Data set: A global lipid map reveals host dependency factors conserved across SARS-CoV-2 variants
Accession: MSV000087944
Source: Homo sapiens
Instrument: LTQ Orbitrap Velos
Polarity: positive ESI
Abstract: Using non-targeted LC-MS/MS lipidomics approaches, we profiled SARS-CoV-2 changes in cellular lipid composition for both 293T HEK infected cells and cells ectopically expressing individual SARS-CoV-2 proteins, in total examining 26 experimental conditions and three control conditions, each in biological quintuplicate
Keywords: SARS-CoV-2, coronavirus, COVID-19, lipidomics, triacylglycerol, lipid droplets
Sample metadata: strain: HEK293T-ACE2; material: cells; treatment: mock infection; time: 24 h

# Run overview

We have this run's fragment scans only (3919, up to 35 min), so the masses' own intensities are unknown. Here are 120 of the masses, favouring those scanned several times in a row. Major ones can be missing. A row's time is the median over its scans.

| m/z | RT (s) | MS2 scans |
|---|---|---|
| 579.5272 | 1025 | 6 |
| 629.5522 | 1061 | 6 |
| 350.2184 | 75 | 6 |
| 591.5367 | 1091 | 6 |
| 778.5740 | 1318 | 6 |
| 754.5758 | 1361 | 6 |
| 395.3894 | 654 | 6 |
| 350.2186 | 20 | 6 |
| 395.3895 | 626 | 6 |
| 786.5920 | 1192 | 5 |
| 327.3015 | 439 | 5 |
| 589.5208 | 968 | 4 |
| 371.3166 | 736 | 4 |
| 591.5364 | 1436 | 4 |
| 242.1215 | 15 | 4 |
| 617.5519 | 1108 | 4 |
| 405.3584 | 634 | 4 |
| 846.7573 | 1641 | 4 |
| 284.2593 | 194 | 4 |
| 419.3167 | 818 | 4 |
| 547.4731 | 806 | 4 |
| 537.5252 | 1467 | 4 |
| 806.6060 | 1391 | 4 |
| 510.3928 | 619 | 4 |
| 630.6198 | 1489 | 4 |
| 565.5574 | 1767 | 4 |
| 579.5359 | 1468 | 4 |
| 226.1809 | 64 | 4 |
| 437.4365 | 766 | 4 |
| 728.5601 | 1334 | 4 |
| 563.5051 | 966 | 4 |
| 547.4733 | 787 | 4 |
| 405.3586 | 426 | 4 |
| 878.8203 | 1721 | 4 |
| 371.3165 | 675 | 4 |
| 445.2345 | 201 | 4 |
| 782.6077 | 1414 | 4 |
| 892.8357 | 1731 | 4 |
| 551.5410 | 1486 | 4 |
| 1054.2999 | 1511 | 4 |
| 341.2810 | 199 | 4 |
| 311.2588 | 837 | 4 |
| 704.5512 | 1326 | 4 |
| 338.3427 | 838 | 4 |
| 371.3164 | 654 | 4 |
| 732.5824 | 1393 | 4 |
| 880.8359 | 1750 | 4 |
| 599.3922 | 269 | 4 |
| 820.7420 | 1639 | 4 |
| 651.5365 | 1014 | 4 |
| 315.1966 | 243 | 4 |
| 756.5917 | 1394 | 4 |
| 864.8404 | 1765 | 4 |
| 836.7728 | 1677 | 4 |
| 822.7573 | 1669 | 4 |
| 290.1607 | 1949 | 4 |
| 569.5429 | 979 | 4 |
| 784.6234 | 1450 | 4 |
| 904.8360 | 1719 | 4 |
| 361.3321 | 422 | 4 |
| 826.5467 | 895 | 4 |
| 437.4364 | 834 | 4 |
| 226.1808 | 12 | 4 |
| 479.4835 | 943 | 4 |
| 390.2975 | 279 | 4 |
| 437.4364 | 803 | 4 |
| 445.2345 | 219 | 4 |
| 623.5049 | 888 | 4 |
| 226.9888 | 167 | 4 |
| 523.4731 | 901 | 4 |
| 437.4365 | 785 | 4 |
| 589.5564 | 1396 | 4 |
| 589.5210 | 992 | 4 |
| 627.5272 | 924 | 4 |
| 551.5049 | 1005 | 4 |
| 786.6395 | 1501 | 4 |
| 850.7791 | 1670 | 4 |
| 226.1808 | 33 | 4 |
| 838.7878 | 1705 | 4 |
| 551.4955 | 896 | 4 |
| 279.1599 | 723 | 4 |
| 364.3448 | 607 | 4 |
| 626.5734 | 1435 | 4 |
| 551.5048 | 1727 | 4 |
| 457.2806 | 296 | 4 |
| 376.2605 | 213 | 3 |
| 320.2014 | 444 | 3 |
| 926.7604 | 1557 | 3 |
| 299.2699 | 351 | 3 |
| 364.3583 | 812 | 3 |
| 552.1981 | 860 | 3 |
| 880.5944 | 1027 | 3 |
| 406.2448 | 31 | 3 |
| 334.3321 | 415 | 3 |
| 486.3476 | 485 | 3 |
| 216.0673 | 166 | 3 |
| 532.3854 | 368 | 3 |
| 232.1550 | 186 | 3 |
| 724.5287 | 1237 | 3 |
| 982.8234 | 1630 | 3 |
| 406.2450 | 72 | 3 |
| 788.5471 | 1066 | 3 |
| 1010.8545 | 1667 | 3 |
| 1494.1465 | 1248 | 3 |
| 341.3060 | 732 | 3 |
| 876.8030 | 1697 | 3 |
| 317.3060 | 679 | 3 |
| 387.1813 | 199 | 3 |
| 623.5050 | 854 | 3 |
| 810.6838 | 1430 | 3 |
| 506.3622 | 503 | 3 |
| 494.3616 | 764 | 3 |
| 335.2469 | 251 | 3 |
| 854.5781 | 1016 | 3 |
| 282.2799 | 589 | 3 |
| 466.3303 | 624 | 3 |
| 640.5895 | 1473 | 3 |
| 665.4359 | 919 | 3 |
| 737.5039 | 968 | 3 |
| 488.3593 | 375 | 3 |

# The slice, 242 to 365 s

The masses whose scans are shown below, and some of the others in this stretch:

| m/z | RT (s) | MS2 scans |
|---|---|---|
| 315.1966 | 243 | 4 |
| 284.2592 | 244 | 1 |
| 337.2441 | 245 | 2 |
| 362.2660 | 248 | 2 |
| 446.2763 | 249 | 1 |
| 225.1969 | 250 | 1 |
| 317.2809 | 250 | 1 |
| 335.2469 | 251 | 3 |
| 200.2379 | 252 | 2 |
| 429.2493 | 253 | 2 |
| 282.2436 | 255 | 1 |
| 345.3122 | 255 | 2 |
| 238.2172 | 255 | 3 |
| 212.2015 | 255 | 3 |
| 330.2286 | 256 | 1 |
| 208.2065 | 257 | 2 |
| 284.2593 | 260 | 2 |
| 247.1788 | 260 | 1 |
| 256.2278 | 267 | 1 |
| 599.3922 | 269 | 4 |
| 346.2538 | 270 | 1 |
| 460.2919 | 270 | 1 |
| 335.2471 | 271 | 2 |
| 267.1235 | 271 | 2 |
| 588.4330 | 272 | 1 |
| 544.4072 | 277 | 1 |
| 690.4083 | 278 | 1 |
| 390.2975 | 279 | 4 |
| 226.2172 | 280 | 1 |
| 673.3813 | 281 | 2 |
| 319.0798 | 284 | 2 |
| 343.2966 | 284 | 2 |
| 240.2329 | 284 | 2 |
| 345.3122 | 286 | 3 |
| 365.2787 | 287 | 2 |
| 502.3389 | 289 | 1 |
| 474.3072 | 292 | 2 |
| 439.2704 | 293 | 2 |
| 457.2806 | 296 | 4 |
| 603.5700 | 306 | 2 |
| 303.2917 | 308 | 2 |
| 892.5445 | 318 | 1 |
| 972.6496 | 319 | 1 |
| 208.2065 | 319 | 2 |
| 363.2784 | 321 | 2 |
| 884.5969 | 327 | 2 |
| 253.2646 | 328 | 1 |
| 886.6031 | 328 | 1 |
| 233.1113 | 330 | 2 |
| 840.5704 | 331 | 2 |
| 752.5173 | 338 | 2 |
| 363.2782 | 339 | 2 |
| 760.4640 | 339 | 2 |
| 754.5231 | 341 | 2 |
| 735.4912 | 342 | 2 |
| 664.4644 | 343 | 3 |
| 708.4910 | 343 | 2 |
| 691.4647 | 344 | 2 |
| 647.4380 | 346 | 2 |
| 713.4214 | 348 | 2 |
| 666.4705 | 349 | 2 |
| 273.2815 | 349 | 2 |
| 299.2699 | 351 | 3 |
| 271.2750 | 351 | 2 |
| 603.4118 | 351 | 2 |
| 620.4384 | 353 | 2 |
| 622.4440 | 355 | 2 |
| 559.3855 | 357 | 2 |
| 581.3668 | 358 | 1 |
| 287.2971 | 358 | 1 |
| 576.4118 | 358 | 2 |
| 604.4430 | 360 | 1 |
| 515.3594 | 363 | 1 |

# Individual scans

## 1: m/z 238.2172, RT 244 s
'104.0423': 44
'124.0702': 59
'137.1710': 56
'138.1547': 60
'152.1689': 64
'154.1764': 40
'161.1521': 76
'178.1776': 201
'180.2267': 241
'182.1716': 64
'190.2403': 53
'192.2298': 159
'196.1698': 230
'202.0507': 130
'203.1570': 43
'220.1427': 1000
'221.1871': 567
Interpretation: Ion formula probably C15H28NO+. Some main peaks are unassigned, so the spectrum may be mixed.

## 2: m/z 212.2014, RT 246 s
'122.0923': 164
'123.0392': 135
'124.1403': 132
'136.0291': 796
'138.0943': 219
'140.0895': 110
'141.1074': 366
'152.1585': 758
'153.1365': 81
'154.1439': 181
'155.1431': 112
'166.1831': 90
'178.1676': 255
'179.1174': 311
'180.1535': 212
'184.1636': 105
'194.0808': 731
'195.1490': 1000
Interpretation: Ion formula probably C13H26NO+. Some main peaks are unassigned, so the spectrum may be mixed.

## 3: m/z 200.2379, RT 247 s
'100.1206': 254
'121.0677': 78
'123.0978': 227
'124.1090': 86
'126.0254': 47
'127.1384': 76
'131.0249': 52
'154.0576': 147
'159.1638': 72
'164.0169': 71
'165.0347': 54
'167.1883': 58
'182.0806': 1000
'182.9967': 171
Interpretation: The ion is C13H30N+. Some main peaks are unassigned, so the spectrum may be mixed.

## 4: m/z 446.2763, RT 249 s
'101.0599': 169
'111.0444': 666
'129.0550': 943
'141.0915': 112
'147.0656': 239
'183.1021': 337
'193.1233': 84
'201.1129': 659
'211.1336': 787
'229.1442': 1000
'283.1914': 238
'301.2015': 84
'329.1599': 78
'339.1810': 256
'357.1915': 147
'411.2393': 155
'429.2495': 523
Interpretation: Likely formula C22H36O8 ([M+NH4]+, ion C22H40NO8+).
Assigned peaks: 429.2495 = C22H37O8+ (loss of NH3) | 411.2393 = C22H35O7+ (loss of H2O + NH3) | 357.1915 = C18H29O7+ (loss of C4H11NO) | 329.1599 = C16H25O7+ | 301.2015 = C16H29O5+ | 283.1914 = C16H27O4+ | 229.1442 = C12H21O4+ | 211.1336 = C12H19O3+ | 201.1129 = C10H17O4+ | 193.1233 = C12H17O2+ | 183.1021 = C10H15O3+ | 147.0656 = C6H11O4+ | 141.0915 = C8H13O2+ | 129.0550 = C6H9O3+ | 111.0444 = C6H7O2+ | 101.0599 = C5H9O2+
Structure candidates for C22H36O8 [M+NH4]+, most likely first: O=C1CCCCC(=O)OCCCCOC(=O)CCCCC(=O)OCCCCCCO1 (in silico) 0.09 | CC1(C)COC(=O)CCCCC(=O)OCC(C)(C)COC(=O)CCCCC(=O)OC1 0.04 | O=C1CCCCCCC(=O)OCCCCOC(=O)CCCCC(=O)OCCCCO1 (in silico) 0.03 | none of these 0.84

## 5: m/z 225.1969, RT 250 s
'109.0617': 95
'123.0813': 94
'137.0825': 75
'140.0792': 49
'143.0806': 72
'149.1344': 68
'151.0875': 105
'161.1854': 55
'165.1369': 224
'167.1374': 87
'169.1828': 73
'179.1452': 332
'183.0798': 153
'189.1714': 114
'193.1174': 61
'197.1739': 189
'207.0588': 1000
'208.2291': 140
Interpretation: By mass alone: 123.0813 C8H11O+.

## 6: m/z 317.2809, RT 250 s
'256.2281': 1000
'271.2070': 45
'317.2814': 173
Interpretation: Likely formula C17H36N2O3 ([M+H]+, ion C17H37N2O3+).
Assigned peaks: 317.2814 = precursor | 256.2281 = C15H30NO2+ (loss of C2H7NO)
Structure candidates for C17H36N2O3 [M+H]+, most likely first: O=C(CCCCCCCCCCCO)NCCCNCCO (in silico) 0.08 | CCCCCCCCCC(O)CC(=O)NCCCNCCO (in silico) 0.07 | none of these 0.85

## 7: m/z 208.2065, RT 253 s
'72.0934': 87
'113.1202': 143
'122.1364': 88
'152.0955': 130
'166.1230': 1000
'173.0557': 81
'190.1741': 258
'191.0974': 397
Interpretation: Ion formula probably C14H26N+. Some main peaks are unassigned, so the spectrum may be mixed.

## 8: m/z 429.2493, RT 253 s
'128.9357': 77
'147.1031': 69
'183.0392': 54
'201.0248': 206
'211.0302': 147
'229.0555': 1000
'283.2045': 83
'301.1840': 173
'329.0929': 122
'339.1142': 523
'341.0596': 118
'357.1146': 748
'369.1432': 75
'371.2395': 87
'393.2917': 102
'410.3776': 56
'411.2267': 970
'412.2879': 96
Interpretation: Appears at about the same time as scan 4, and together they fit one molecule, C22H36O8, as [M+NH4]+ there and [M+H]+ here. So this ion is probably C22H37O8+.

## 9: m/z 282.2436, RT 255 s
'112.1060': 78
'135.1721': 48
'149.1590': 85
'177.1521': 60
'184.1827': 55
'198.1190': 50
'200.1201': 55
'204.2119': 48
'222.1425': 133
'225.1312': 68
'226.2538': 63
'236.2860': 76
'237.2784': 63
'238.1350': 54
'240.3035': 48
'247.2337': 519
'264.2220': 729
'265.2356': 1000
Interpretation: Ion formula probably C17H32NO2+. Some main peaks are unassigned, so the spectrum may be mixed.

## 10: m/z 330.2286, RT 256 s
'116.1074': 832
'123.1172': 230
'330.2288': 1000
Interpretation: Likely formula C17H31NO5 ([M+H]+, ion C17H32NO5+). Likely class: Fatty Acyls.
Assigned peaks: 330.2288 = precursor | 123.1172 = C9H15+ | 116.1074 = C6H14NO+
Structure candidates for C17H31NO5 [M+H]+, most likely first: COCCN1C(C)(C)CC(OC(=O)CCCC(=O)O)CC1(C)C (in silico) 0.09 | COCCN1C(C)(C)CC(OC(=O)CCC(=O)OC)CC1(C)C (in silico) 0.06 | none of these 0.85

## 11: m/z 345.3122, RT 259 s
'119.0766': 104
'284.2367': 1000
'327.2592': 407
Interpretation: Ion formula probably C19H41N2O3+. This scan alone may not settle the call.

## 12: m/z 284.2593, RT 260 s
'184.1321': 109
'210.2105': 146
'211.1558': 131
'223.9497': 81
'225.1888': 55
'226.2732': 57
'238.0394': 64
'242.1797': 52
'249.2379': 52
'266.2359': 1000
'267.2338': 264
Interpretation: Ion formula probably C17H34NO2+. Some main peaks are unassigned, so the spectrum may be mixed.

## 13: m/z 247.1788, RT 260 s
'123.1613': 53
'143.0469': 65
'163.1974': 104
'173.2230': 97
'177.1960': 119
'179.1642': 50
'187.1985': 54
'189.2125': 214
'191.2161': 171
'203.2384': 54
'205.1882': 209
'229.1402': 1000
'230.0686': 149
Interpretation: Ion formula probably C13H24N2NaO+. Another ion of the same compound would help confirm this. Some main peaks are unassigned, so the spectrum may be mixed.

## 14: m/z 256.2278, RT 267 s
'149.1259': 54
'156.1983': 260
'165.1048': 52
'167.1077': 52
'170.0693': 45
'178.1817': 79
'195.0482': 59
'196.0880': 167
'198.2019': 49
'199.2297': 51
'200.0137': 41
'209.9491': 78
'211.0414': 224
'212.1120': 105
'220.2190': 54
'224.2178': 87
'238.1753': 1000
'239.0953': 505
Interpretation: Ion formula probably C15H30NO2+. Some main peaks are unassigned, so the spectrum may be mixed.

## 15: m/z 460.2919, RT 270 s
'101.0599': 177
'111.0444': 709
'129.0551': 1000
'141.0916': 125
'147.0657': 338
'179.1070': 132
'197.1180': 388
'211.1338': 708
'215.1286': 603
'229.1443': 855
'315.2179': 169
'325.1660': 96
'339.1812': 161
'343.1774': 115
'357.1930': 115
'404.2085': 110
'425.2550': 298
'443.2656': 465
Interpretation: Tentatively CC1(C)COC(=O)CCCCC(=O)OCCCCCCOC(=O)CCCCC(=O)OC1 or a related isomer (C23H38O8, [M+NH4]+).
Assigned peaks: 443.2656 = C23H39O8+ (loss of NH3) | 425.2550 = C23H37O7+ (loss of H2O + NH3) | 357.1930 = C18H29O7+ | 343.1774 = C17H27O7+ | 315.2179 = C17H31O5+ | 229.1443 = C12H21O4+ | 215.1286 = C11H19O4+ | 211.1338 = C12H19O3+ | 197.1180 = C11H17O3+ | 179.1070 = C11H15O2+ | 147.0657 = C6H11O4+ | 141.0916 = C8H13O2+ | 129.0551 = C6H9O3+ | 111.0444 = C6H7O2+ | 101.0599 = C5H9O2+
Structure candidates for C23H38O8 [M+NH4]+, most likely first: CC1(C)COC(=O)CCCCC(=O)OCCCCCCOC(=O)CCCCC(=O)OC1 0.28 | CC1(C)CCOC(=O)CCCCC(=O)OCC(C)(C)COC(=O)CCCCC(=O)OC1 (in silico) 0.06 | none of these 0.66

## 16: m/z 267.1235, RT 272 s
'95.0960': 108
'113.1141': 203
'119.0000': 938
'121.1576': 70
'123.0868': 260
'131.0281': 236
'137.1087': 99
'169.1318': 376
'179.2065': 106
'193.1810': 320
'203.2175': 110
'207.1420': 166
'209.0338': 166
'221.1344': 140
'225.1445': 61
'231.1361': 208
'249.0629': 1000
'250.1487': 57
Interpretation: The ion is C14H19O5+. This scan alone may not settle the call. Some main peaks are unassigned, so the spectrum may be mixed.

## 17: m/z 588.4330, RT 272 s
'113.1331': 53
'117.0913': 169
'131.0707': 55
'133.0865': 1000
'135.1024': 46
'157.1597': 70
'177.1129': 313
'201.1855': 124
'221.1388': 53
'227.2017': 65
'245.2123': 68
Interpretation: Tentatively CCCCCCCCOCCOCCOCCOCCOCCOCCOCCOCCOCCOCCO (C28H58O11, [M+NH4]+). Likely class: Organooxygen compounds.
Assigned peaks: 245.2123 = C14H29O3+ | 227.2017 = C14H27O2+ | 221.1388 = C10H21O5+ | 201.1855 = C12H25O2+ | 177.1129 = C8H17O4+ | 157.1597 = C10H21O+ | 135.1024 = C6H15O3+ | 133.0865 = C6H13O3+ | 131.0707 = C6H11O3+ | 117.0913 = C6H13O2+ | 113.1331 = C8H17+
Structure candidates for C28H58O11 [M+NH4]+, most likely first: CCCCCCCCOCCOCCOCCOCCOCCOCCOCCOCCOCCOCCO 0.59 | CCCCC(CC)COCCOCCOCCOCCOCCOCCOCCOCCOCCOCCO 0.05 | none of these 0.36

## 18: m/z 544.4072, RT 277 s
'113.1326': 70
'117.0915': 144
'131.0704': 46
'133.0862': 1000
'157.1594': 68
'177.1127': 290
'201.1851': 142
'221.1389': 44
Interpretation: Tentatively CCCCCCCCOCCOCCOCCOCCOCCOCCOCCOCCOCCO (C26H54O10, [M+NH4]+). Likely class: Organooxygen compounds.
Assigned peaks: 221.1389 = C10H21O5+ | 201.1851 = C12H25O2+ | 177.1127 = C8H17O4+ | 157.1594 = C10H21O+ | 133.0862 = C6H13O3+ | 131.0704 = C6H11O3+ | 117.0915 = C6H13O2+ | 113.1326 = C8H17+
Structure candidates for C26H54O10 [M+NH4]+, most likely first: CCCCCCCCOCCOCCOCCOCCOCCOCCOCCOCCOCCO 0.54 | CCCCC(CC)COCCOCCOCCOCCOCCOCCOCCOCCOCCO 0.06 | none of these 0.40

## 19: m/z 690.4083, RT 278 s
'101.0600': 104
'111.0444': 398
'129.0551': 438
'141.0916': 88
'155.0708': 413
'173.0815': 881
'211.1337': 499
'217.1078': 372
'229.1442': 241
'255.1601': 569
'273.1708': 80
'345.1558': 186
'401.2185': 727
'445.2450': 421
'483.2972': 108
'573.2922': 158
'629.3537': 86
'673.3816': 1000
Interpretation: Likely formula C34H56O13 ([M+NH4]+, ion C34H60NO13+). Likely class: Carboxylic acids and derivatives.
Assigned peaks: 673.3816 = C34H57O13+ (loss of NH3) | 629.3537 = C32H53O12+ (loss of C2H7NO) | 573.2922 = C28H45O12+ | 483.2972 = C26H43O8+ | 445.2450 = C22H37O9+ | 401.2185 = C20H33O8+ | 345.1558 = C16H25O8+ | 273.1708 = C14H25O5+ | 255.1601 = C14H23O4+ | 229.1442 = C12H21O4+ | 217.1078 = C10H17O5+ | 211.1337 = C12H19O3+ | 173.0815 = C8H13O4+ | 155.0708 = C8H11O3+ | 141.0916 = C8H13O2+ | 129.0551 = C6H9O3+ | 111.0444 = C6H7O2+ | 101.0600 = C5H9O2+

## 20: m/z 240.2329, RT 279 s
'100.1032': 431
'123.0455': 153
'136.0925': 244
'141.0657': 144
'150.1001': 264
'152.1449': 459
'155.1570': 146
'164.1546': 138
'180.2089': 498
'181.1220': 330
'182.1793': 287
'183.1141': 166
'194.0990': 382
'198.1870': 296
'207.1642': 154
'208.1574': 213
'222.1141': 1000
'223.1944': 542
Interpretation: Ion formula probably C15H30NO+. Some main peaks are unassigned, so the spectrum may be mixed.

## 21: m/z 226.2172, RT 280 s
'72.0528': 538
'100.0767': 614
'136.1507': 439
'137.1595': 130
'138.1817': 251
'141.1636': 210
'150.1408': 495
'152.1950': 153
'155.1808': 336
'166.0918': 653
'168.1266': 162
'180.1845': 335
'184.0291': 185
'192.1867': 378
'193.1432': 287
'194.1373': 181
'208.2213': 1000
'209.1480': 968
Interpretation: Ion formula probably C14H28NO+. Some main peaks are unassigned, so the spectrum may be mixed.

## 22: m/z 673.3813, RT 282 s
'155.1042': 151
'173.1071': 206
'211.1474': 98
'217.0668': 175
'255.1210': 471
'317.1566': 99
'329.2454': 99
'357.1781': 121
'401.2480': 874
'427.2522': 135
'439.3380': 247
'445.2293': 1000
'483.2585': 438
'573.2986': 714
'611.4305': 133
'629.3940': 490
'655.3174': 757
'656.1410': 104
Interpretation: Elutes with scan 19, and together they fit one molecule, C34H56O13, as [M+NH4]+ there and [M+H]+ here. The ion is then C34H57O13+.

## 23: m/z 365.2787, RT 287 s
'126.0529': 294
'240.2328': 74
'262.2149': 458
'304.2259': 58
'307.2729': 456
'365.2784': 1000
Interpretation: [M+Na]+ of C19H38N2O3: Lauramidopropyl betaine, CCCCCCCCCCCC(=O)NCCC[N+](C)(C)CC(=O)[O-], or an isomer much like it. Likely class: Carboxylic acids and derivatives.
Assigned peaks: 365.2784 = precursor | 307.2729 = C17H36N2NaO+ (loss of C2H2O2) | 304.2259 = C17H31NNaO2+ (loss of C2H7NO) | 262.2149 = C15H29NNaO+ | 240.2328 = C15H30NO+ | 126.0529 = C4H9NNaO2+

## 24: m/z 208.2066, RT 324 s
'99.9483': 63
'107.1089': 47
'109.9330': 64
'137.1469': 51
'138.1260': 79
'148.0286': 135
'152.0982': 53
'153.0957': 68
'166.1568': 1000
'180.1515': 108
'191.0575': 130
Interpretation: Ion formula probably C14H26N+. Some main peaks are unassigned, so the spectrum may be mixed.

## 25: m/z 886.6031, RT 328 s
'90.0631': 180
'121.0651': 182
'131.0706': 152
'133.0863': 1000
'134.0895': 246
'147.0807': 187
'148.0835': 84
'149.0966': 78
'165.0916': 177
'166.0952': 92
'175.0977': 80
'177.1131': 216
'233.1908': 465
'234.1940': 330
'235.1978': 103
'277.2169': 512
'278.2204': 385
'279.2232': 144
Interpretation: Ion formula probably C44H86NO16+. What was isolated is the M+2 isotope of that ion.

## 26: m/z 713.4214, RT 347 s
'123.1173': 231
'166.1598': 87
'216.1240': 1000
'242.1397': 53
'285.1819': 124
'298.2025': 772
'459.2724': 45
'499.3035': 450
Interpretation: By mass alone: 166.1598 C11H20N+, 123.1173 C9H15+.

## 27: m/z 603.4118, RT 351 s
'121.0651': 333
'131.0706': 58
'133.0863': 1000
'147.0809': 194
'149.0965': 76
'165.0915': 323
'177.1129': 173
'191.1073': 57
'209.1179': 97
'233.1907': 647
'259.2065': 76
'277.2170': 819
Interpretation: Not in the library, but it fragments like Nonoxynol-9 (CCCCCCCCCc1ccc(OCCOCCOCCOCCOCCOCCOCCOCCOCCO)cc1) offset by -14.0157 = -CH2. (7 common, 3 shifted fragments) Likely C32H58O10, observed as [M+H]+. Likely change: one CH2 fewer (demethylated form or lower homolog). The link is tentative.
Assigned peaks: 277.2170 = C18H29O2+ | 233.1907 = C16H25O+ | 209.1179 = C12H17O3+ | 177.1129 = C8H17O4+ | 165.0915 = C10H13O2+ | 147.0809 = C10H11O+ | 133.0863 = C6H13O3+ | 121.0651 = C8H9O+

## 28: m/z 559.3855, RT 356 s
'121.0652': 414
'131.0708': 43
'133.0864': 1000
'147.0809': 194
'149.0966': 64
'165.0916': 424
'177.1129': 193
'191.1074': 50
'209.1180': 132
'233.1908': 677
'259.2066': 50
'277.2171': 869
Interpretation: Level 3: related to the [M+H]+ ion of Nonoxynol-9, CCCCCCCCCc1ccc(OCCOCCOCCOCCOCCOCCOCCOCCOCCO)cc1, with -C3H6O (-58.0419 Da). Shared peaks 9, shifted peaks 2. Likely C30H54O9, observed as [M+H]+. The formula is firmer than the structure.
Assigned peaks: 277.2171 = C18H29O2+ | 233.1908 = C16H25O+ | 209.1180 = C12H17O3+ | 177.1129 = C8H17O4+ | 165.0916 = C10H13O2+ | 147.0809 = C10H11O+ | 133.0864 = C6H13O3+ | 121.0652 = C8H9O+

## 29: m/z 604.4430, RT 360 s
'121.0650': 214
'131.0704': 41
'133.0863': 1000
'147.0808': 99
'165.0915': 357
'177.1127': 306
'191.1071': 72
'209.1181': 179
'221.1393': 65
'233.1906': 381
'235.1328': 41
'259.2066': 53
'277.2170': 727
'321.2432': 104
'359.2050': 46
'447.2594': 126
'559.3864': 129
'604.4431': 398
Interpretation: Likely formula C32H58O9 ([M+NH4]+, ion C32H62NO9+). Likely class: Benzene and substituted derivatives.
Assigned peaks: 604.4431 = precursor | 559.3864 = C30H55O9+ (loss of C2H7N) | 447.2594 = C22H39O9+ | 321.2432 = C20H33O3+ | 277.2170 = C18H29O2+ | 259.2066 = C18H27O+ | 235.1328 = C14H19O3+ | 233.1906 = C16H25O+ | 209.1181 = C12H17O3+ | 191.1071 = C12H15O2+ | 165.0915 = C10H13O2+ | 147.0808 = C10H11O+ | 131.0704 = C6H11O3+ | 121.0650 = C8H9O+
Structure candidates for C32H58O9 [M+NH4]+, most likely first: CCOCCOCCOCCOCCOCCOCCOCCOCCOc1ccc(C(C)(C)CC(C)(C)C)cc1 (in silico) 0.18 | none of these 0.82

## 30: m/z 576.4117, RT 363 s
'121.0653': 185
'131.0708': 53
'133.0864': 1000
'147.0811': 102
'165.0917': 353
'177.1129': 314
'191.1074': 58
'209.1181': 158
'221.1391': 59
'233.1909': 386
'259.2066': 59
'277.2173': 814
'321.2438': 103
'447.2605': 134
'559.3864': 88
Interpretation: Elutes with scan 28, and the two masses fit one molecule, C30H54O9, as [M+H]+ there and [M+NH4]+ here. Tentatively Anapoe-X-114, CC(C)(C)CC(C)(C)c1ccc(OCCOCCOCCOCCOCCOCCOCCOCCO)cc1 (C30H54O9, [M+NH4]+). Likely class: Benzene and substituted derivatives.
Assigned peaks: 559.3864 = C30H55O9+ (loss of NH3) | 447.2605 = C22H39O9+ | 277.2173 = C18H29O2+ | 259.2066 = C18H27O+ | 233.1909 = C16H25O+ | 221.1391 = C10H21O5+ | 209.1181 = C12H17O3+ | 191.1074 = C12H15O2+ | 177.1129 = C8H17O4+ | 165.0917 = C10H13O2+ | 147.0811 = C10H11O+ | 133.0864 = C6H13O3+ | 131.0708 = C6H11O3+ | 121.0653 = C8H9O+
Structure candidates for C30H54O9 [M+NH4]+, most likely first: Anapoe-X-114, CC(C)(C)CC(C)(C)c1ccc(OCCOCCOCCOCCOCCOCCOCCOCCO)cc1 0.61 | none of these 0.39

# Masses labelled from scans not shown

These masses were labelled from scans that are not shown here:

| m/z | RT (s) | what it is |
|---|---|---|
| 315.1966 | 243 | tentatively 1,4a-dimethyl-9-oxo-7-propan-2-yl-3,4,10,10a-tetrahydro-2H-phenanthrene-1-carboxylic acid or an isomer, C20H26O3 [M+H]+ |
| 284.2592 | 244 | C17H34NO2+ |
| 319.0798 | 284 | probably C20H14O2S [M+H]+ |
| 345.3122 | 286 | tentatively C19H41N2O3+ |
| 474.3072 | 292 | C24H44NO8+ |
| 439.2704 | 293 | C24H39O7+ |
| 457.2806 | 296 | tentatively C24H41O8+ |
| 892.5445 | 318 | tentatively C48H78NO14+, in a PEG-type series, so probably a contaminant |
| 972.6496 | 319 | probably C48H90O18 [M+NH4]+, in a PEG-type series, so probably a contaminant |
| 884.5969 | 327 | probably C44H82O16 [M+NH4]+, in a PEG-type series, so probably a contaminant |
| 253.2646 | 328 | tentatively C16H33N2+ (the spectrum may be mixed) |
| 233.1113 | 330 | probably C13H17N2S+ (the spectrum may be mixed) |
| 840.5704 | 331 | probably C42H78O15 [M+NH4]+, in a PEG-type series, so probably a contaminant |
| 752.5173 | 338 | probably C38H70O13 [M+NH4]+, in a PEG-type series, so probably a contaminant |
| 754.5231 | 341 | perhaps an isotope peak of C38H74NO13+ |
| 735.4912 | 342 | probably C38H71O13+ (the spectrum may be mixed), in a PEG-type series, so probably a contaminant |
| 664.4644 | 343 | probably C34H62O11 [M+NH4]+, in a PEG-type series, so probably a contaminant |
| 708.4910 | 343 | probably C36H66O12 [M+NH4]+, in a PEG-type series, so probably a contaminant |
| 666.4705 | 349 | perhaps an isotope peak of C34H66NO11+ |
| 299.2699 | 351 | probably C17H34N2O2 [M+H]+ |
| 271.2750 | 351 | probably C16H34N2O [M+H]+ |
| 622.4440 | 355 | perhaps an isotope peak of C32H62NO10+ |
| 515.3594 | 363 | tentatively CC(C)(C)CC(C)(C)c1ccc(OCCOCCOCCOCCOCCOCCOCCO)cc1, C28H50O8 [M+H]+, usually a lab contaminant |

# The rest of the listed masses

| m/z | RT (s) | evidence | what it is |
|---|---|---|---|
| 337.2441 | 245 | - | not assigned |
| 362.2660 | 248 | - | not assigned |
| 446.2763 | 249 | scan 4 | probably C22H36O8 [M+NH4]+ |
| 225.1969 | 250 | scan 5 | not assigned |
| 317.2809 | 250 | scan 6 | probably C17H36N2O3 [M+H]+ |
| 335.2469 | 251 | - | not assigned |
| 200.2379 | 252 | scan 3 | probably C13H30N+ (the spectrum may be mixed) |
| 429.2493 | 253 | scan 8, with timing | probably [M+H]+ of the molecule that gives 446.2763 (C22H36O8) |
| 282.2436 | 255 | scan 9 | tentatively C17H32NO2+ (the spectrum may be mixed) |
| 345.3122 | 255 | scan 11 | tentatively C19H41N2O3+ |
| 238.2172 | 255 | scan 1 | tentatively C15H28NO+ (the spectrum may be mixed) |
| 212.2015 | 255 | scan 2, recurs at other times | tentatively C13H26NO+ (the spectrum may be mixed) (perhaps background, or a peak's tail) |
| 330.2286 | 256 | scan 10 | probably C17H31NO5 [M+H]+ |
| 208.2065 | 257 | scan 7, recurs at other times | tentatively C14H26N+ (the spectrum may be mixed) (perhaps background, or a peak's tail) |
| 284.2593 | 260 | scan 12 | tentatively C17H34NO2+ (the spectrum may be mixed) |
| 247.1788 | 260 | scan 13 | tentatively C13H24N2NaO+ (the spectrum may be mixed) |
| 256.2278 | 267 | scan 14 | tentatively C15H30NO2+ (the spectrum may be mixed) |
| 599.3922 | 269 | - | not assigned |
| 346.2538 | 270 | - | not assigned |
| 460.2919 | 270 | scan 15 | tentatively CC1(C)COC(=O)CCCCC(=O)OCCCCCCOC(=O)CCCCC(=O)OC1 or an isomer, C23H38O8 [M+NH4]+, usually a lab contaminant |
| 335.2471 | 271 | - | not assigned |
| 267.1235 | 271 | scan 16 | probably C14H19O5+ (the spectrum may be mixed) |
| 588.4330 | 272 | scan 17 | tentatively CCCCCCCCOCCOCCOCCOCCOCCOCCOCCOCCOCCOCCO, C28H58O11 [M+NH4]+, usually a lab contaminant |
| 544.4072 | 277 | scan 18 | tentatively CCCCCCCCOCCOCCOCCOCCOCCOCCOCCOCCOCCO, C26H54O10 [M+NH4]+, usually a lab contaminant |
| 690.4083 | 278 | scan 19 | probably C34H56O13 [M+NH4]+ |
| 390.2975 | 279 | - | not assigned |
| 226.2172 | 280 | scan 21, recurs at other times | tentatively C14H28NO+ (the spectrum may be mixed) (perhaps background, or a peak's tail) |
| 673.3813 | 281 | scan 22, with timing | probably [M+H]+ of the molecule that gives 690.4083 (C34H56O13) |
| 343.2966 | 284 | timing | probably [M+H]+ of the molecule that gives 365.2787 (Lauramidopropyl betaine or an isomer), usually a lab contaminant |
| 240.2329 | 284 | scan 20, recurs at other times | tentatively C15H30NO+ (the spectrum may be mixed) (perhaps background, or a peak's tail) |
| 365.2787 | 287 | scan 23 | Lauramidopropyl betaine or an isomer, C19H38N2O3 [M+Na]+, usually a lab contaminant |
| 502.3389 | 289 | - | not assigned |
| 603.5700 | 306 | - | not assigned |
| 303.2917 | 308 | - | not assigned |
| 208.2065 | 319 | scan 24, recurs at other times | tentatively C14H26N+ (the spectrum may be mixed) (perhaps background, or a peak's tail) |
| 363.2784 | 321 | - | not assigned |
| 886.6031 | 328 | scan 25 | perhaps an isotope peak of C44H86NO16+ |
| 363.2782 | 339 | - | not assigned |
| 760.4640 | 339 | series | likely an ethoxylated polymer, one of a series with steps of C2H4O |
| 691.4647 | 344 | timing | probably [M+H]+ of the molecule that gives 708.4910 (C36H66O12), in a PEG-type series, so probably a contaminant |
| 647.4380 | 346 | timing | probably [M+H]+ of the molecule that gives 664.4644 (C34H62O11), in a PEG-type series, so probably a contaminant |
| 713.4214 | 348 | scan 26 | not assigned |
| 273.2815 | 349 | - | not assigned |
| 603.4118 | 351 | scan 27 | probably C32H58O10 [M+H]+, in a PEG-type series, so probably a contaminant |
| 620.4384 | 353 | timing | probably [M+NH4]+ of the molecule that gives 603.4118 (C32H58O10), in a PEG-type series, so probably a contaminant |
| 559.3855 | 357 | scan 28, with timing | probably [M+H]+ of the molecule that gives 576.4118 (tentatively Anapoe-X-114), usually a lab contaminant |
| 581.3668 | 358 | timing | probably [M+Na]+ of the molecule that gives 576.4118 (tentatively Anapoe-X-114), usually a lab contaminant |
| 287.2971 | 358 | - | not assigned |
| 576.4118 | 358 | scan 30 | tentatively Anapoe-X-114, C30H54O9 [M+NH4]+, usually a lab contaminant |
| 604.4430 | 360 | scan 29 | probably C32H58O9 [M+NH4]+ |

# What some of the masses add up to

- At 249 s, 2 masses probably come from one molecule, C22H36O8: 446.2763 [M+NH4]+ and 429.2493 [M+H]+.
- At 278 s, 2 masses probably come from one molecule, C34H56O13: 690.4083 [M+NH4]+ and 673.3813 [M+H]+.
- At 287 s, 2 masses probably come from one molecule, Lauramidopropyl betaine or an isomer (C19H38N2O3), usually a lab contaminant: 365.2787 [M+Na]+ and 343.2966 [M+H]+.
- At 343 s, 2 masses probably come from one molecule, C34H62O11, in a PEG-type series, so probably a contaminant: 664.4644 [M+NH4]+ and 647.4380 [M+H]+.
- At 343 s, 2 masses probably come from one molecule, C36H66O12, in a PEG-type series, so probably a contaminant: 708.4910 [M+NH4]+ and 691.4647 [M+H]+.
- At 351 s, 2 masses probably come from one molecule, C32H58O10, in a PEG-type series, so probably a contaminant: 603.4118 [M+H]+ and 620.4384 [M+NH4]+.
- At 358 s, 3 masses probably come from one molecule, tentatively Anapoe-X-114 (C30H54O9), usually a lab contaminant: 576.4118 [M+NH4]+, 559.3855 [M+H]+ and 581.3668 [M+Na]+.